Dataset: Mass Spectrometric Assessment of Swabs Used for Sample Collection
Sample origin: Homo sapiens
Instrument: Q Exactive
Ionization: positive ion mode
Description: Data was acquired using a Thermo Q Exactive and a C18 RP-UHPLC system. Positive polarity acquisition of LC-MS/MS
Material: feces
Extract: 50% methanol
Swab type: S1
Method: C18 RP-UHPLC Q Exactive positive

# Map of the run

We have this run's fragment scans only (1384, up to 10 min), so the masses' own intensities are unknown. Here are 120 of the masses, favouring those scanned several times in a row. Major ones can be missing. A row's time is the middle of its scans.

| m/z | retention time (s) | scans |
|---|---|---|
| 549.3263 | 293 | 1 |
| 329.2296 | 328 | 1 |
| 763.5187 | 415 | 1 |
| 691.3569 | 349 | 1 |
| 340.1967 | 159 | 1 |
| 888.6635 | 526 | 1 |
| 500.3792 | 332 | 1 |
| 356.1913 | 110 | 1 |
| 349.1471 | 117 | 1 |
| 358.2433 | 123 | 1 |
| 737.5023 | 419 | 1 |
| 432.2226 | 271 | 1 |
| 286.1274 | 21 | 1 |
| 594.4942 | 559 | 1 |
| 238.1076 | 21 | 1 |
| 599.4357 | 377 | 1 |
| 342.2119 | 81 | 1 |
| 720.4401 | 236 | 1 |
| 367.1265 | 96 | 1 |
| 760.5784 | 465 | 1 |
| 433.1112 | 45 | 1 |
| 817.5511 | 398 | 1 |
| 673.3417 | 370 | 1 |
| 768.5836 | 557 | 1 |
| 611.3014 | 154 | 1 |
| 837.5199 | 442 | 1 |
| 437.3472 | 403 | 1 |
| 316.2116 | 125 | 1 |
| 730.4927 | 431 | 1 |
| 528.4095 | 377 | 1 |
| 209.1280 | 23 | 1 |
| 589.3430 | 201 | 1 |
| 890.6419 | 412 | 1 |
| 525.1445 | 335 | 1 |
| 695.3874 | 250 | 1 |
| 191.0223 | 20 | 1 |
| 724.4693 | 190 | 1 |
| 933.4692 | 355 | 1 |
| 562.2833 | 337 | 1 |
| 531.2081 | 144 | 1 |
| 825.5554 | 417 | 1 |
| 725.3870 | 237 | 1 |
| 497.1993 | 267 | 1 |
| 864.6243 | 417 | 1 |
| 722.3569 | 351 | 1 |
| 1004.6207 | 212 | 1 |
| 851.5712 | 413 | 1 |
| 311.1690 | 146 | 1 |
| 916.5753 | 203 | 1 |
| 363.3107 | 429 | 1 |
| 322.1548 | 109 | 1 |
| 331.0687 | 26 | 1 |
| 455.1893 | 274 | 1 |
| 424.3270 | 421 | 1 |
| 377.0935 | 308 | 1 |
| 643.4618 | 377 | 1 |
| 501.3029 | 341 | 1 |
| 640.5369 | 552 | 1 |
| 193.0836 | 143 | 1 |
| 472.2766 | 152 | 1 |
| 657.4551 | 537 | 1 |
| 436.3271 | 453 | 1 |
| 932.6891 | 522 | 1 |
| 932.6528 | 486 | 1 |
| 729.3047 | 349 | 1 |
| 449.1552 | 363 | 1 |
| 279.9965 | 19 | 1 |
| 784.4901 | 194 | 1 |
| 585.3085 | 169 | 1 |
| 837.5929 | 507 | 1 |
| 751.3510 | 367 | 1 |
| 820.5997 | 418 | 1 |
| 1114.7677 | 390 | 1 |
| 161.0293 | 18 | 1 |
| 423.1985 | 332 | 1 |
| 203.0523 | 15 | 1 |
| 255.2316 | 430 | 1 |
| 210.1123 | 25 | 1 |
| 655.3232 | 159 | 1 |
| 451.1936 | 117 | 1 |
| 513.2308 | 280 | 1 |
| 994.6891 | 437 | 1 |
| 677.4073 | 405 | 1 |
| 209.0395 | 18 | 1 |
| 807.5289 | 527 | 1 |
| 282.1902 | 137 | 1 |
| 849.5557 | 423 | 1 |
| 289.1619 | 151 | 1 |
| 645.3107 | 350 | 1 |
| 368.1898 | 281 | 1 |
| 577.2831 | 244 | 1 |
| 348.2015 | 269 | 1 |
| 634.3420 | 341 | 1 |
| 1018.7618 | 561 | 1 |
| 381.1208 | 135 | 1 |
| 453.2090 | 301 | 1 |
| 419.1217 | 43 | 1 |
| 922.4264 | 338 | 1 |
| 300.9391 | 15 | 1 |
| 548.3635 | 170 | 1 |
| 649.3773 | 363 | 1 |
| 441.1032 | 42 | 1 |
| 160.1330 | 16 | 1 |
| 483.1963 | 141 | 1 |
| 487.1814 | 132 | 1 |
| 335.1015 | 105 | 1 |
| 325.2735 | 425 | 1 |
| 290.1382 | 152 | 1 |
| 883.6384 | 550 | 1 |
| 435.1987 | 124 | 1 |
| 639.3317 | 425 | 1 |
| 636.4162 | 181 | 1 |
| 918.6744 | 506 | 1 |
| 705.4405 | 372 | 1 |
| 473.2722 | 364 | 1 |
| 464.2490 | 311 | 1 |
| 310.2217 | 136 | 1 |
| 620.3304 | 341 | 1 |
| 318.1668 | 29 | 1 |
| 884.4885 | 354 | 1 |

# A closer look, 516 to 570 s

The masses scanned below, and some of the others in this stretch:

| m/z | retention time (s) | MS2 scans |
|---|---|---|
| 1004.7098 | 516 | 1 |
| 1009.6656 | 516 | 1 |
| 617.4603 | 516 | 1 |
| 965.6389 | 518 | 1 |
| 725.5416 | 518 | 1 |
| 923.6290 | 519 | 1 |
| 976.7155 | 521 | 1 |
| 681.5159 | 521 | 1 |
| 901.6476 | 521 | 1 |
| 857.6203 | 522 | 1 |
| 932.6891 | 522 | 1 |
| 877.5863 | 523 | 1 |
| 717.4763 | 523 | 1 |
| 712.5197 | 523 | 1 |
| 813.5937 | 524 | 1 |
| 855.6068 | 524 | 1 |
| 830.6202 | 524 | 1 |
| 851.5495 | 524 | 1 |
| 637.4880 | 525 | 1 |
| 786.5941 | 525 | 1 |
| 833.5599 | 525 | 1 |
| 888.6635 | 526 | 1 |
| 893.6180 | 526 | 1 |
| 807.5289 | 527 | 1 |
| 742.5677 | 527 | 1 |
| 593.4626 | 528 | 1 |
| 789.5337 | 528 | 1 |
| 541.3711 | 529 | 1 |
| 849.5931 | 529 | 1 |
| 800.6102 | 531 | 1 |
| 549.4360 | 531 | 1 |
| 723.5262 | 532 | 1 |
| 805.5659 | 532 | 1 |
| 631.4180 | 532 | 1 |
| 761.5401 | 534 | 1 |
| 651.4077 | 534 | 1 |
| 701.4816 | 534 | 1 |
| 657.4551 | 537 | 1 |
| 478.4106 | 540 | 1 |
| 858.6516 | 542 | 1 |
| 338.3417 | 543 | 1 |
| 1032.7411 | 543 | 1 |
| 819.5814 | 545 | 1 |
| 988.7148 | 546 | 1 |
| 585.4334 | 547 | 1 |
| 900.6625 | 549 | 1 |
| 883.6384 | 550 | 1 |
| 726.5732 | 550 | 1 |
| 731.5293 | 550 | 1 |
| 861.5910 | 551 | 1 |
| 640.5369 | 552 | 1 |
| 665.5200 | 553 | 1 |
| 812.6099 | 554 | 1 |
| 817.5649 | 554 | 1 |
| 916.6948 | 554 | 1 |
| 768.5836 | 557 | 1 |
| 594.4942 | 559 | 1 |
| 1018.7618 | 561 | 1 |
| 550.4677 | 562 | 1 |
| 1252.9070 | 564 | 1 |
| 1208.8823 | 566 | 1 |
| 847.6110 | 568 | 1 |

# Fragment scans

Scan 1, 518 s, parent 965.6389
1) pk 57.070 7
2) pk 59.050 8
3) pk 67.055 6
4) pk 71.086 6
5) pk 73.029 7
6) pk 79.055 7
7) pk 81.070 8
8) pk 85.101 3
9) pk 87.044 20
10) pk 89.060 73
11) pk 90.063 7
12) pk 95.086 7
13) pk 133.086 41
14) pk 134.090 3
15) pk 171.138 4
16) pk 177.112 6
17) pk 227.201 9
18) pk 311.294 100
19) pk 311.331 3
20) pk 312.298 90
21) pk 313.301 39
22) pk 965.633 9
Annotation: Fragments with one fitting formula: 95.086 C7H11+, 89.060 C4H9O2+, 87.044 C4H7O2+, 81.070 C6H9+, 79.055 C6H7+, 73.029 C3H5O2+, 71.086 C5H11+, 67.055 C5H7+, 59.050 C3H7O+, 57.070 C4H9+. Often a marker: 89.060 (polyethylene glycol unit); isomers are possible. No confident formula. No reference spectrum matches.

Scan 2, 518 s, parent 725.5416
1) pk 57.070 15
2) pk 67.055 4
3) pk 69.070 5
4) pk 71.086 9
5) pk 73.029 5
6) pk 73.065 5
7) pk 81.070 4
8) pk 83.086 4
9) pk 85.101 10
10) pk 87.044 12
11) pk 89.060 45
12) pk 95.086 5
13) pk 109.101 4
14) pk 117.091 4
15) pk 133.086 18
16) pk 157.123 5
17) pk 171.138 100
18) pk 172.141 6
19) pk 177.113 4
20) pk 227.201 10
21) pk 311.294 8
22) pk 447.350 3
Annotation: Ion formula probably C38H77O12+. Estimated probability 0.65.
Peak assignments: 311.294 C20H39O2+ | 227.201 C14H27O2+ | 171.138 C10H19O2+ | 157.123 C9H17O2+ | 109.101 C8H13+ | 95.086 C7H11+ | 89.060 C4H9O2+ | 87.044 C4H7O2+ | 85.101 C6H13+ | 81.070 C6H9+ | 73.065 C4H9O+ | 73.029 C3H5O2+ | 71.086 C5H11+ | 69.070 C5H9+ | 57.070 C4H9+

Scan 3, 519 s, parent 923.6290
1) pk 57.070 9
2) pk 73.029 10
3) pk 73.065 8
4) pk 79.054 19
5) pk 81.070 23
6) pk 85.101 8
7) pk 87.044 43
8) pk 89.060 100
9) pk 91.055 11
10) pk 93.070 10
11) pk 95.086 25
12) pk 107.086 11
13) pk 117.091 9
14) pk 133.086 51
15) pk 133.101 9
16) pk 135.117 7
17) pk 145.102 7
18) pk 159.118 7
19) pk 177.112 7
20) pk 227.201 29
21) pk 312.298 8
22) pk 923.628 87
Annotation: Ion formula probably C46H92NaO16+. Another ion of the same compound would help confirm this. Estimated probability 0.73.
Peak assignments: 923.628 precursor | 227.201 C14H27O2+ | 159.118 C12H15+ | 145.102 C11H13+ | 135.117 C10H15+ | 117.091 C6H13O2+ | 107.086 C8H11+ | 95.086 C7H11+ | 93.070 C7H9+ | 91.055 C7H7+ | 89.060 C4H9O2+ | 87.044 C4H7O2+ | 85.101 C6H13+ | 81.070 C6H9+ | 79.054 C6H7+ | 73.065 C4H9O+ | 73.029 C3H5O2+ | 57.070 C4H9+

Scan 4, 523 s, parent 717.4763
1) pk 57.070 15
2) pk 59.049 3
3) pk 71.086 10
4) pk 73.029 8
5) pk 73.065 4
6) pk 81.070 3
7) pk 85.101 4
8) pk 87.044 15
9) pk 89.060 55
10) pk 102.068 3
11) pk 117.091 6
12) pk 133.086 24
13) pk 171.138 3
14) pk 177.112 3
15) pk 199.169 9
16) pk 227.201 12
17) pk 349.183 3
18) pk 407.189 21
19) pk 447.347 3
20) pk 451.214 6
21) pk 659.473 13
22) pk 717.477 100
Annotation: Tentatively CCCCCCCCCCCCCCCCCC(=O)OCCOCCOCCOCCOCCOCCOCCOCCOCC(=O)O or a related isomer (C36H70O12, [M+Na]+). Estimated probability 0.63.
Peak assignments: 717.477 precursor | 451.214 C18H36NaO11+ | 407.189 C16H32NaO10+ | 349.183 C14H30NaO8+ | 227.201 C14H27O2+ | 199.169 C12H23O2+ | 171.138 C10H19O2+ | 117.091 C6H13O2+ | 89.060 C4H9O2+ | 87.044 C4H7O2+ | 85.101 C6H13+ | 81.070 C6H9+ | 73.065 C4H9O+ | 73.029 C3H5O2+ | 71.086 C5H11+ | 59.049 C3H7O+ | 57.070 C4H9+

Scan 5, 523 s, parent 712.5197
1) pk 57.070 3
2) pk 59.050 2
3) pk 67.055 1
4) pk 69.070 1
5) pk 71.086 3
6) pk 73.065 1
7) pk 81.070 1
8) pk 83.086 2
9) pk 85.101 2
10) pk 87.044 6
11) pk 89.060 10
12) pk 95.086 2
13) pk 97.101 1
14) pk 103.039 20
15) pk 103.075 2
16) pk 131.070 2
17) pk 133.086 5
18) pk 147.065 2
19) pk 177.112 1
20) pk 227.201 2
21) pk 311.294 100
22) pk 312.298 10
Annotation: Comes out with scan 4, and the two masses fit one molecule, C36H70O12, as [M+Na]+ there and [M+NH4]+ here. Likely CCCCCCCCCCCCCCCCCC(=O)OCCOCCOCCOCCOCCOCCOCCOCCOCC(=O)O or a close isomer (C36H70O12, [M+NH4]+). Estimated probability 0.72. Class: Carboxylic acids and derivatives.
Peak assignments: 311.294 C20H39O2+ | 103.039 C4H7O3+ | 89.060 C4H9O2+ | 87.044 C4H7O2+

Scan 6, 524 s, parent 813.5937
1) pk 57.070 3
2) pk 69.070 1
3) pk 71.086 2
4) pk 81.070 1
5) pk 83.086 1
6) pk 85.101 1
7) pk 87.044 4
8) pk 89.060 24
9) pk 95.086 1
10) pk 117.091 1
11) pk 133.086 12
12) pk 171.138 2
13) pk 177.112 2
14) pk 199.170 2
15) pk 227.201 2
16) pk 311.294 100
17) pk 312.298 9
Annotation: Tentatively CCCCCCCCCCCCCCCCCC(=O)OCCOCCOCCOCCOCCOCCOCCOCCOCCOCCOCCOCCO or a related isomer (C42H84O14, [M+H]+). Estimated probability 0.67. Class: Fatty Acyls.
Peak assignments: 311.294 C20H39O2+ | 89.060 C4H9O2+

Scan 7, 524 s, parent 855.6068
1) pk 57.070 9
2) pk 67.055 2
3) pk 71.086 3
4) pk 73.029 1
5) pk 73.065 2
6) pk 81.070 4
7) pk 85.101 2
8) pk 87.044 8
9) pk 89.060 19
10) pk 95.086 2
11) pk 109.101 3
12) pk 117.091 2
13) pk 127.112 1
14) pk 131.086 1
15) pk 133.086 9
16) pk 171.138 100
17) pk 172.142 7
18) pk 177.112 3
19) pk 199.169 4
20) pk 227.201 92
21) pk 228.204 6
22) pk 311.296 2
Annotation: Likely CCCCCCCCCCCC(=O)OCCOCCOCCOCCOCCOCCOCCOCCOCCOCCOCCOCCOC(=O)CCCCCCC or a close isomer (C44H86O15, [M+H]+). Estimated probability 0.71.
Peak assignments: 227.201 C14H27O2+ | 199.169 C12H23O2+ | 171.138 C10H19O2+ | 89.060 C4H9O2+ | 87.044 C4H7O2+ | 57.070 C4H9+

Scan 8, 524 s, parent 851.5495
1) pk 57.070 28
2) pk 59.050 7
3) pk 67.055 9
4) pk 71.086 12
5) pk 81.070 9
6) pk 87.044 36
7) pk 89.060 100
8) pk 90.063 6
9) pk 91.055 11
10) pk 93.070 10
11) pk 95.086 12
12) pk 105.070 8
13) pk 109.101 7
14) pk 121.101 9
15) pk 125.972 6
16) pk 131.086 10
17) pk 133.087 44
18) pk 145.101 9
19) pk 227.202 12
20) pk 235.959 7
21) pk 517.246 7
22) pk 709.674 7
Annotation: Appears at about the same time as scan 6, and the two masses fit one molecule, C42H84O14, as [M+H]+ there and [M+K]+ here. The ion is then C42H84KO14+.
Peak assignments: 227.202 C14H27O2+ | 145.101 C11H13+ | 131.086 C10H11+ | 121.101 C9H13+ | 109.101 C8H13+ | 105.070 C8H9+ | 95.086 C7H11+ | 93.070 C7H9+ | 91.055 C7H7+ | 89.060 C4H9O2+ | 87.044 C4H7O2+ | 81.070 C6H9+ | 71.086 C5H11+ | 67.055 C5H7+ | 59.050 C3H7O+ | 57.070 C4H9+

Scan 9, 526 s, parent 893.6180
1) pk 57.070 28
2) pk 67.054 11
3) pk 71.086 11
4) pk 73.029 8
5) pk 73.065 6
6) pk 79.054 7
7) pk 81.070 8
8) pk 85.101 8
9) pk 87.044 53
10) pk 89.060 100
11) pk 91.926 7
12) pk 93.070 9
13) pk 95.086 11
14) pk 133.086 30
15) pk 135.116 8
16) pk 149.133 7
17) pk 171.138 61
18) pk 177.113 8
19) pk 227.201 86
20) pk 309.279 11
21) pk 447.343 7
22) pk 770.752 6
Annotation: Fragments with one fitting formula: 171.138 C10H19O2+, 149.133 C11H17+, 95.086 C7H11+, 93.070 C7H9+, 89.060 C4H9O2+, 87.044 C4H7O2+, 85.101 C6H13+, 81.070 C6H9+, 79.054 C6H7+, 73.065 C4H9O+, 73.029 C3H5O2+, 71.086 C5H11+, 67.054 C5H7+, 57.070 C4H9+. Often a marker: 89.060 (polyethylene glycol unit); isomers are possible. No confident formula. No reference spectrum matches.

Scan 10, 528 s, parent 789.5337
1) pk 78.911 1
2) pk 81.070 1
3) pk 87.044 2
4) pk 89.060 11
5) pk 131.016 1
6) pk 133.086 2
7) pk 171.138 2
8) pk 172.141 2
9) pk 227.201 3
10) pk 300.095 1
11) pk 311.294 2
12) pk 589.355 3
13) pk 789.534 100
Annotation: Fragments with one fitting formula: 171.138 C10H19O2+, 89.060 C4H9O2+, 87.044 C4H7O2+, 81.070 C6H9+. Often a marker: 89.060 (polyethylene glycol unit); isomers are possible. No confident formula. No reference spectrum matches.

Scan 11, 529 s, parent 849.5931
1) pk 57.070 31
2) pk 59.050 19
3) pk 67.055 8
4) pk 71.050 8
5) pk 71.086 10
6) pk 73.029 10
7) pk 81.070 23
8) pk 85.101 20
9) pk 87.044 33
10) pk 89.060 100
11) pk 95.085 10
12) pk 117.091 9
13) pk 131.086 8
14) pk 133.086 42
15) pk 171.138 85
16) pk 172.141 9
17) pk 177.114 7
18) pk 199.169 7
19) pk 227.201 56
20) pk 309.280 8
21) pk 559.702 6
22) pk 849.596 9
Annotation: Fragments with one fitting formula: 171.138 C10H19O2+, 131.086 C10H11+, 117.091 C6H13O2+, 95.085 C7H11+, 89.060 C4H9O2+, 87.044 C4H7O2+, 85.101 C6H13+, 81.070 C6H9+, 73.029 C3H5O2+, 71.086 C5H11+, 71.050 C4H7O+, 67.055 C5H7+, 59.050 C3H7O+, 57.070 C4H9+. Often a marker: 89.060 (polyethylene glycol unit); isomers are possible. No confident formula. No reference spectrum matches.

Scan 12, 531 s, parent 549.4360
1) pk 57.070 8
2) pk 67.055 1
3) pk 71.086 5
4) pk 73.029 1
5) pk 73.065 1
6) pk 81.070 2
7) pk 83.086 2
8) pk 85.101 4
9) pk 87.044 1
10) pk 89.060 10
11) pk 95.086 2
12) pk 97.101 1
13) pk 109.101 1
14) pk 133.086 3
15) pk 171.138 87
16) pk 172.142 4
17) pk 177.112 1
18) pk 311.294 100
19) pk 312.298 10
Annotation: Ion C30H61O8+, likely [M+H]+ of C30H60O8; structure open. Estimated probability 0.72.
Peak assignments: 311.294 C20H39O2+ | 171.138 C10H19O2+ | 71.086 C5H11+ | 57.070 C4H9+
Ranked candidates for C30H60O8 [M+H]+: 45% CCCCCCCCCCOCCOCCOCCOCCOCCOCCOC(=O)C(CC)CCCC | 8% CCCCCCCCCCCCCCCCCC(=O)OCCOCCOCCOCCOCCOCCO | 47% other

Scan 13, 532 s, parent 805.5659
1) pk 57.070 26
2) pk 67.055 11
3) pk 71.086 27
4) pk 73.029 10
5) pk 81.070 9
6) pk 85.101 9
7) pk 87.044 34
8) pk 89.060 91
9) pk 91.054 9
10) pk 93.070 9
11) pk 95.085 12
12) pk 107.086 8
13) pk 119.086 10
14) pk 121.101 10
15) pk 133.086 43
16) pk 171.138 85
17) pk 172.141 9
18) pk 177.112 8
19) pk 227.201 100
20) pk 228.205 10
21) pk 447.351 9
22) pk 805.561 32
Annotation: Fragments with one fitting formula: 171.138 C10H19O2+, 121.101 C9H13+, 119.086 C9H11+, 107.086 C8H11+, 95.085 C7H11+, 93.070 C7H9+, 91.054 C7H7+, 89.060 C4H9O2+, 87.044 C4H7O2+, 85.101 C6H13+, 81.070 C6H9+, 73.029 C3H5O2+, 71.086 C5H11+, 67.055 C5H7+, 57.070 C4H9+. Often a marker: 89.060 (polyethylene glycol unit); isomers are possible. No confident formula. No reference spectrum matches.

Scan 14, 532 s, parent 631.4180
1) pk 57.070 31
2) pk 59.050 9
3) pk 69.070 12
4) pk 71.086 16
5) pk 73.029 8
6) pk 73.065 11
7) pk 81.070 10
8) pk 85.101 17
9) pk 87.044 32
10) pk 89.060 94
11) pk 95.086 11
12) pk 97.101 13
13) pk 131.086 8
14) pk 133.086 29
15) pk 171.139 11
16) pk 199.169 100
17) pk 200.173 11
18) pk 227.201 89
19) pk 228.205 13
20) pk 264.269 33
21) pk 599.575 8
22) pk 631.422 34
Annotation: Ion C32H64KO9+, likely [M+K]+ of C32H64O9; structure open. Another ion of the same compound would help confirm this. Estimated probability 0.73.
Peak assignments: 631.422 precursor | 227.201 C14H27O2+ | 199.169 C12H23O2+ | 171.139 C10H19O2+ | 131.086 C10H11+ | 97.101 C7H13+ | 95.086 C7H11+ | 87.044 C4H7O2+ | 85.101 C6H13+ | 81.070 C6H9+ | 73.065 C4H9O+ | 73.029 C3H5O2+ | 71.086 C5H11+ | 69.070 C5H9+ | 59.050 C3H7O+ | 57.070 C4H9+

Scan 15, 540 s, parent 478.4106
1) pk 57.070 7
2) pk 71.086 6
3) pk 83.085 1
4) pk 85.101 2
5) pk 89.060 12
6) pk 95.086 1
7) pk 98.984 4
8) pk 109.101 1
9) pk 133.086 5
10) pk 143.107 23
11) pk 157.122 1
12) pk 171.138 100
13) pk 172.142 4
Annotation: Ion C26H56NO6+, likely [M+NH4]+ of C26H52O6; structure open. Estimated probability 1.00. Class: Fatty Acyls.
Peak assignments: 171.138 C10H19O2+ | 143.107 C8H15O2+ | 71.086 C5H11+ | 57.070 C4H9+

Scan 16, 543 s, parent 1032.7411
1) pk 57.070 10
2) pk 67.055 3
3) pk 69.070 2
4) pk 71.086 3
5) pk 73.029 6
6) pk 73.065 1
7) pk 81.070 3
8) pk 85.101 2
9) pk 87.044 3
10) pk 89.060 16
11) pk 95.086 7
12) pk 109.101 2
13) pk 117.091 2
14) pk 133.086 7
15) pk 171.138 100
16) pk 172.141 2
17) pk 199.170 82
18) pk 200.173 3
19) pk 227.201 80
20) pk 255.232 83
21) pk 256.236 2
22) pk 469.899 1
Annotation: Fragments with one fitting formula: 171.138 C10H19O2+, 95.086 C7H11+, 89.060 C4H9O2+, 73.029 C3H5O2+, 57.070 C4H9+. Often a marker: 89.060 (polyethylene glycol unit); isomers are possible. No confident formula. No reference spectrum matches.

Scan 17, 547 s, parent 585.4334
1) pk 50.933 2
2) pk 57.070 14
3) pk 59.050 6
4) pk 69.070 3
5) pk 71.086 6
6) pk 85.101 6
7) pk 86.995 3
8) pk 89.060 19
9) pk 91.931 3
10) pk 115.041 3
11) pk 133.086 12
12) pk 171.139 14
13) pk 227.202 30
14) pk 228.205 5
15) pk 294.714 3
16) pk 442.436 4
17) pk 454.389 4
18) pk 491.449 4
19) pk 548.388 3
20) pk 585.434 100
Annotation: Fragments with one fitting formula: 171.139 C10H19O2+, 89.060 C4H9O2+, 85.101 C6H13+, 71.086 C5H11+, 69.070 C5H9+, 59.050 C3H7O+, 57.070 C4H9+. Often a marker: 89.060 (polyethylene glycol unit); isomers are possible. No confident formula. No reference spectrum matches.

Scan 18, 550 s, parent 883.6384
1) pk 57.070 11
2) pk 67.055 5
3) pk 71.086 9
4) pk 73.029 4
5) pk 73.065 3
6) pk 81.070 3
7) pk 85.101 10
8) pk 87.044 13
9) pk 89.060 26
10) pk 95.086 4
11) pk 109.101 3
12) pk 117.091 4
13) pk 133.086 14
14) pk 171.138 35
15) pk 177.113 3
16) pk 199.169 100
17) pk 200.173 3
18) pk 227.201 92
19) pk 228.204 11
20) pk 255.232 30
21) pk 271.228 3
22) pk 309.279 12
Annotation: Fragments with one fitting formula: 171.138 C10H19O2+, 89.060 C4H9O2+, 87.044 C4H7O2+, 85.101 C6H13+, 71.086 C5H11+, 57.070 C4H9+. Often a marker: 89.060 (polyethylene glycol unit); isomers are possible. No confident formula. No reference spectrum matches.

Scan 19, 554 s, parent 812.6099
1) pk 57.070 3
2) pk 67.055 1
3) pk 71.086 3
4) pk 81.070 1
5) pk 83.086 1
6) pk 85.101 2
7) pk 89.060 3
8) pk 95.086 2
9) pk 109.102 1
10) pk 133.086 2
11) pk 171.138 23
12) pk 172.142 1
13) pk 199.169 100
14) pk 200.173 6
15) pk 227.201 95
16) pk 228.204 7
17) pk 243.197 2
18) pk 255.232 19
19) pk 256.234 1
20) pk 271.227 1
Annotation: Likely CCCCCCCCCCCC(=O)OCCOCCOCCOCCOCCOCCOCCOCCOCCOCCOC(=O)CCCCCCCCC or a close isomer (C42H82O13, [M+NH4]+). Estimated probability 0.76. Class: Glycerolipids.
Peak assignments: 255.232 C16H31O2+ | 227.201 C14H27O2+ | 199.169 C12H23O2+ | 171.138 C10H19O2+

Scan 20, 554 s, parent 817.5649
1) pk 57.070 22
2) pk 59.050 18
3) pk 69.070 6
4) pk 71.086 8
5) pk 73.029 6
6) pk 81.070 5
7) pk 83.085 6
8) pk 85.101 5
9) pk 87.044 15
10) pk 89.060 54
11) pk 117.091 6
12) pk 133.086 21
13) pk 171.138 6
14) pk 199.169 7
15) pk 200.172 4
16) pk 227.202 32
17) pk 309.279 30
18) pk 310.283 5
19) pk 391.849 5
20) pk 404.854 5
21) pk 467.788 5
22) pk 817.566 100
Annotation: Appears at about the same time as scan 19, and the two masses fit one molecule, C42H82O13, as [M+NH4]+ there and [M+Na]+ here. Likely CCCCCCCCCCCC(=O)OCCOCCOCCOCCOCCOCCOCCOCCOCCOCCOC(=O)CCCCCCCCC or a close isomer (C42H82O13, [M+Na]+). Estimated probability 0.71. Class: Glycerolipids. Another ion of the same compound would help confirm this.
Peak assignments: 817.566 precursor | 309.279 C20H37O2+ | 199.169 C12H23O2+ | 171.138 C10H19O2+ | 117.091 C6H13O2+ | 89.060 C4H9O2+ | 87.044 C4H7O2+ | 85.101 C6H13+ | 83.085 C6H11+ | 81.070 C6H9+ | 73.029 C3H5O2+ | 71.086 C5H11+ | 69.070 C5H9+ | 59.050 C3H7O+ | 57.070 C4H9+

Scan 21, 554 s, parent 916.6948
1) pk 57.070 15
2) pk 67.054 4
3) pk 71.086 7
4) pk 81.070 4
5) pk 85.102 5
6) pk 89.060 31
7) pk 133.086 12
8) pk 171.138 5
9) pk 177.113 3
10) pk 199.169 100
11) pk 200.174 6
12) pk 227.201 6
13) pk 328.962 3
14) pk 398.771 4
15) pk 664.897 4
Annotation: Fragments with one fitting formula: 89.060 C4H9O2+, 71.086 C5H11+, 57.070 C4H9+. Often a marker: 89.060 (polyethylene glycol unit); isomers are possible. No confident formula. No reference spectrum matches.

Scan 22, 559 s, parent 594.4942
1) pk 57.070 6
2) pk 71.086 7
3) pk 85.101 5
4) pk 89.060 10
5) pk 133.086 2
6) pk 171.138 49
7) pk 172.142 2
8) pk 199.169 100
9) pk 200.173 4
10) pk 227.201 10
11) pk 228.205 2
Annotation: Tentative formulas, best first: C32H68NO8+, score 0.83. The first would be C32H64O8 as [M+NH4]+. Under C32H68NO8+: fragments: 227.201 C14H27O2+, 199.169 C12H23O2+, 171.138 C10H19O2+, 85.101 C6H13+, 71.086 C5H11+, 57.070 C4H9+. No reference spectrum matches.

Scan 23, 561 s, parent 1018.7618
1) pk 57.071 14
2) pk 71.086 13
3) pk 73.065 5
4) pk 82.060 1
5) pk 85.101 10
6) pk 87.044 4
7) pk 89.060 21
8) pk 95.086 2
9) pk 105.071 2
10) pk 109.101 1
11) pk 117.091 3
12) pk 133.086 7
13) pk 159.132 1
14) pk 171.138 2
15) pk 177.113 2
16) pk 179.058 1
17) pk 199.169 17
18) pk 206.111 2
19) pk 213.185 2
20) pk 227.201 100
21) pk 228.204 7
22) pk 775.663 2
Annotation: Fragments with one fitting formula: 89.060 C4H9O2+, 85.101 C6H13+, 73.065 C4H9O+, 71.086 C5H11+, 57.071 C4H9+. Often a marker: 89.060 (polyethylene glycol unit); isomers are possible. No confident formula. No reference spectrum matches.

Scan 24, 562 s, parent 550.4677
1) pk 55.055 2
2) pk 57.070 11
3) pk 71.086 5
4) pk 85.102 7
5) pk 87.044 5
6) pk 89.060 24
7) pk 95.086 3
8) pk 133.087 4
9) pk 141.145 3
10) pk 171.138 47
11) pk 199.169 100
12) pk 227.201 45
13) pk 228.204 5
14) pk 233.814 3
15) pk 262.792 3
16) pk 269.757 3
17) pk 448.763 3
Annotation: Ion formula probably C30H64NO7+. Another ion of the same compound would help confirm this. Estimated probability 0.63.
Peak assignments: 227.201 C14H27O2+ | 199.169 C12H23O2+ | 171.138 C10H19O2+ | 87.044 C4H7O2+ | 85.102 C6H13+ | 71.086 C5H11+ | 57.070 C4H9+

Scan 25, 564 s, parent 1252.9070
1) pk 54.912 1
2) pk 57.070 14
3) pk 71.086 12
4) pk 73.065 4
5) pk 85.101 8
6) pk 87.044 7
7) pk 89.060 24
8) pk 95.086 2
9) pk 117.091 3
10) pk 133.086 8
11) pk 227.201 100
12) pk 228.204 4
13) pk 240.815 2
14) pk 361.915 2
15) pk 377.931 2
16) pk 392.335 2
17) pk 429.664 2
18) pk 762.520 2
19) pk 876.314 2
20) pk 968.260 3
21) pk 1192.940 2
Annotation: Fragments with one fitting formula: 89.060 C4H9O2+, 87.044 C4H7O2+, 85.101 C6H13+, 71.086 C5H11+, 57.070 C4H9+. Often a marker: 89.060 (polyethylene glycol unit); isomers are possible. No confident formula. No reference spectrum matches.

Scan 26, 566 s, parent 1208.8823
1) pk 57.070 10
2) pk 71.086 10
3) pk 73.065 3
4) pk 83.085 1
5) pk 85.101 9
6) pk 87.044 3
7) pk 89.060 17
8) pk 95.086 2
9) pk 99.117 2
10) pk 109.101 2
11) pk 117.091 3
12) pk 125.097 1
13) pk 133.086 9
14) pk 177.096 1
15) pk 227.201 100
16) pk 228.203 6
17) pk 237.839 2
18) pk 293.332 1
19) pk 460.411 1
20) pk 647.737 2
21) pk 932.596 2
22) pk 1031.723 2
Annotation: Fragments with one fitting formula: 89.060 C4H9O2+, 85.101 C6H13+, 71.086 C5H11+, 57.070 C4H9+. Often a marker: 89.060 (polyethylene glycol unit); isomers are possible. No confident formula. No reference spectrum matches.

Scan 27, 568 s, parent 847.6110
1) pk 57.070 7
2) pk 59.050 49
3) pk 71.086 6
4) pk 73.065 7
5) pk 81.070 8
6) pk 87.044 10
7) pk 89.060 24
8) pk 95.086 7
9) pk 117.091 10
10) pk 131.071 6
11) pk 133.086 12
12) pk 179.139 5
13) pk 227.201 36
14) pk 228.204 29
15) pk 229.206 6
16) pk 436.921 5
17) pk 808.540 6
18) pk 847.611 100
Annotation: Ion C44H88NaO13+, likely [M+Na]+ of C44H88O13; structure open. Another ion of the same compound would help confirm this. Estimated probability 0.77.
Peak assignments: 847.611 precursor | 227.201 C14H27O2+ | 131.071 C6H11O3+ | 117.091 C6H13O2+ | 95.086 C7H11+ | 87.044 C4H7O2+ | 81.070 C6H9+ | 73.065 C4H9O+ | 71.086 C5H11+ | 59.050 C3H7O+ | 57.070 C4H9+

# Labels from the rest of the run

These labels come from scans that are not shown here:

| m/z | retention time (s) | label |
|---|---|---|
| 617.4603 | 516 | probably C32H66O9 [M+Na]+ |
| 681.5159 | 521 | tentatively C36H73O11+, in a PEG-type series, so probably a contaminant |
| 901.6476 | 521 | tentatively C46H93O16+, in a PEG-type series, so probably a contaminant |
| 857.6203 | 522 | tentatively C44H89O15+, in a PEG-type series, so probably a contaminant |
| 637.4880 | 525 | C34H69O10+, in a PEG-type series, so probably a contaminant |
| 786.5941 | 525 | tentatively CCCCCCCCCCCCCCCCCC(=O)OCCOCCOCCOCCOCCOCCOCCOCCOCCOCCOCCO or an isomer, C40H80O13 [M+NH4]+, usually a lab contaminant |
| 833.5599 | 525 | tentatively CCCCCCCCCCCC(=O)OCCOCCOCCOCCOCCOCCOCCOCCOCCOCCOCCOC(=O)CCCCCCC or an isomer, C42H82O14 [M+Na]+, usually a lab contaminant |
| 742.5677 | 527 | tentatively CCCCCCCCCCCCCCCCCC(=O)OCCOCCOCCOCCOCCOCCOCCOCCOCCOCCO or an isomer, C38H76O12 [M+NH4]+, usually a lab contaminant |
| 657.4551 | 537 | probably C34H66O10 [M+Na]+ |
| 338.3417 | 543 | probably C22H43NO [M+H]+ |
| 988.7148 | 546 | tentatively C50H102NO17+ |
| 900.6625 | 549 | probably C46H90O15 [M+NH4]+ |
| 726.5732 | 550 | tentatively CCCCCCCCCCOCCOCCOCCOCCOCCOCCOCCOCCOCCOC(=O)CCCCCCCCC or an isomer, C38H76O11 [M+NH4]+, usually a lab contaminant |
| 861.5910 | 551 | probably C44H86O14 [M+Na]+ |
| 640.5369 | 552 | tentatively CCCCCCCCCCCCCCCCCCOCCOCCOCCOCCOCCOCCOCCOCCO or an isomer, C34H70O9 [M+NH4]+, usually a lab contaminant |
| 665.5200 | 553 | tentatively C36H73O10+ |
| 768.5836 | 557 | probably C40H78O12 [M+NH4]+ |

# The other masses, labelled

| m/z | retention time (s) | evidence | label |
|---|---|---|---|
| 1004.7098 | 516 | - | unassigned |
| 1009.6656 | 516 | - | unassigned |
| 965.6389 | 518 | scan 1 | unassigned |
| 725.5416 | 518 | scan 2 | tentatively C38H77O12+, in a PEG-type series, so probably a contaminant |
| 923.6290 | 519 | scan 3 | tentatively C46H92NaO16+ |
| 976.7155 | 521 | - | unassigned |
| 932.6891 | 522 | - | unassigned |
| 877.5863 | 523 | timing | probably [M+Na]+ of the molecule that gives 855.6068 (C44H86O15), usually a lab contaminant |
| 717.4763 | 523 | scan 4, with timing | probably [M+Na]+ of the molecule that gives 712.5197 (C36H70O12), usually a lab contaminant |
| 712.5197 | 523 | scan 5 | likely CCCCCCCCCCCCCCCCCC(=O)OCCOCCOCCOCCOCCOCCOCCOCCOCC(=O)O or an isomer, C36H70O12 [M+NH4]+, usually a lab contaminant |
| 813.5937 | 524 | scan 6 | tentatively CCCCCCCCCCCCCCCCCC(=O)OCCOCCOCCOCCOCCOCCOCCOCCOCCOCCOCCOCCO or an isomer, C42H84O14 [M+H]+, usually a lab contaminant |
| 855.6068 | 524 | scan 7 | likely CCCCCCCCCCCC(=O)OCCOCCOCCOCCOCCOCCOCCOCCOCCOCCOCCOCCOC(=O)CCCCCCC or an isomer, C44H86O15 [M+H]+, usually a lab contaminant |
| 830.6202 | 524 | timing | probably [M+NH4]+ of the molecule that gives 813.5937 (C42H84O14), usually a lab contaminant |
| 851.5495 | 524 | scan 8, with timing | probably [M+K]+ of the molecule that gives 813.5937 (C42H84O14), usually a lab contaminant |
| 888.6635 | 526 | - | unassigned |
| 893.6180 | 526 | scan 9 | unassigned |
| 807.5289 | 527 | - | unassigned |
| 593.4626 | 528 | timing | probably [M+H]+ of the molecule that gives 631.4180 (C32H64O9) |
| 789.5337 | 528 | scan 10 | unassigned |
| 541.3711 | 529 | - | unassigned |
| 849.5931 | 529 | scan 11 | unassigned |
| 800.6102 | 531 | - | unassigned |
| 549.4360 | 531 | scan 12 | probably C30H60O8 [M+H]+, in a PEG-type series, so probably a contaminant |
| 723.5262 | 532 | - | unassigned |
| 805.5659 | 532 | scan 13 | unassigned |
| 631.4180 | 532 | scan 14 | probably C32H64O9 [M+K]+ |
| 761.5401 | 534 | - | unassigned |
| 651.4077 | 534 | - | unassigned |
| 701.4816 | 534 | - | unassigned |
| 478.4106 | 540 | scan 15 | probably C26H52O6 [M+NH4]+ |
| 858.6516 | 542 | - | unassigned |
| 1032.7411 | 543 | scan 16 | unassigned |
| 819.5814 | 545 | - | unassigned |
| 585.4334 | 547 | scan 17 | unassigned |
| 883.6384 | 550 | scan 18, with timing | probably [M+H]+ of the molecule that gives 900.6625 (C46H90O15) |
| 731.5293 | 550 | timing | probably [M+Na]+ of the molecule that gives 726.5732 (C38H76O11), usually a lab contaminant |
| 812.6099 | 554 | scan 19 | likely CCCCCCCCCCCC(=O)OCCOCCOCCOCCOCCOCCOCCOCCOCCOCCOC(=O)CCCCCCCCC or an isomer, C42H82O13 [M+NH4]+, usually a lab contaminant |
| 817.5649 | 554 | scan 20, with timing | probably [M+Na]+ of the molecule that gives 812.6099 (C42H82O13), usually a lab contaminant |
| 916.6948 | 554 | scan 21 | unassigned |
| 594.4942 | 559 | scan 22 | unassigned |
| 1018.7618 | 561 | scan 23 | unassigned |
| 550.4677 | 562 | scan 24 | tentatively C30H64NO7+ |
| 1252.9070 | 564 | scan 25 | unassigned |
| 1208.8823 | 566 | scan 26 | unassigned |
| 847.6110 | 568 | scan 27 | probably C44H88O13 [M+Na]+ |

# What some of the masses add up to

- At 523 s, 2 masses probably come from one molecule, likely CCCCCCCCCCCCCCCCCC(=O)OCCOCCOCCOCCOCCOCCOCCOCCOCC(=O)O or an isomer (C36H70O12), usually a lab contaminant: 712.5197 [M+NH4]+ and 717.4763 [M+Na]+.
- At 524 s, 3 masses probably come from one molecule, tentatively CCCCCCCCCCCCCCCCCC(=O)OCCOCCOCCOCCOCCOCCOCCOCCOCCOCCOCCOCCO or an isomer (C42H84O14), usually a lab contaminant: 813.5937 [M+H]+, 830.6202 [M+NH4]+ and 851.5495 [M+K]+.
- At 524 s, 2 masses probably come from one molecule, likely CCCCCCCCCCCC(=O)OCCOCCOCCOCCOCCOCCOCCOCCOCCOCCOCCOCCOC(=O)CCCCCCC or an isomer (C44H86O15), usually a lab contaminant: 855.6068 [M+H]+ and 877.5863 [M+Na]+.
- At 532 s, 2 masses probably come from one molecule, C32H64O9: 631.4180 [M+K]+ and 593.4626 [M+H]+.
- At 549 s, 2 masses probably come from one molecule, C46H90O15: 900.6625 [M+NH4]+ and 883.6384 [M+H]+.
- At 550 s, 2 masses probably come from one molecule, tentatively CCCCCCCCCCOCCOCCOCCOCCOCCOCCOCCOCCOCCOC(=O)CCCCCCCCC or an isomer (C38H76O11), usually a lab contaminant: 726.5732 [M+NH4]+ and 731.5293 [M+Na]+.
- At 554 s, 2 masses probably come from one molecule, likely CCCCCCCCCCCC(=O)OCCOCCOCCOCCOCCOCCOCCOCCOCCOCCOC(=O)CCCCCCCCC or an isomer (C42H82O13), usually a lab contaminant: 812.6099 [M+NH4]+ and 817.5649 [M+Na]+.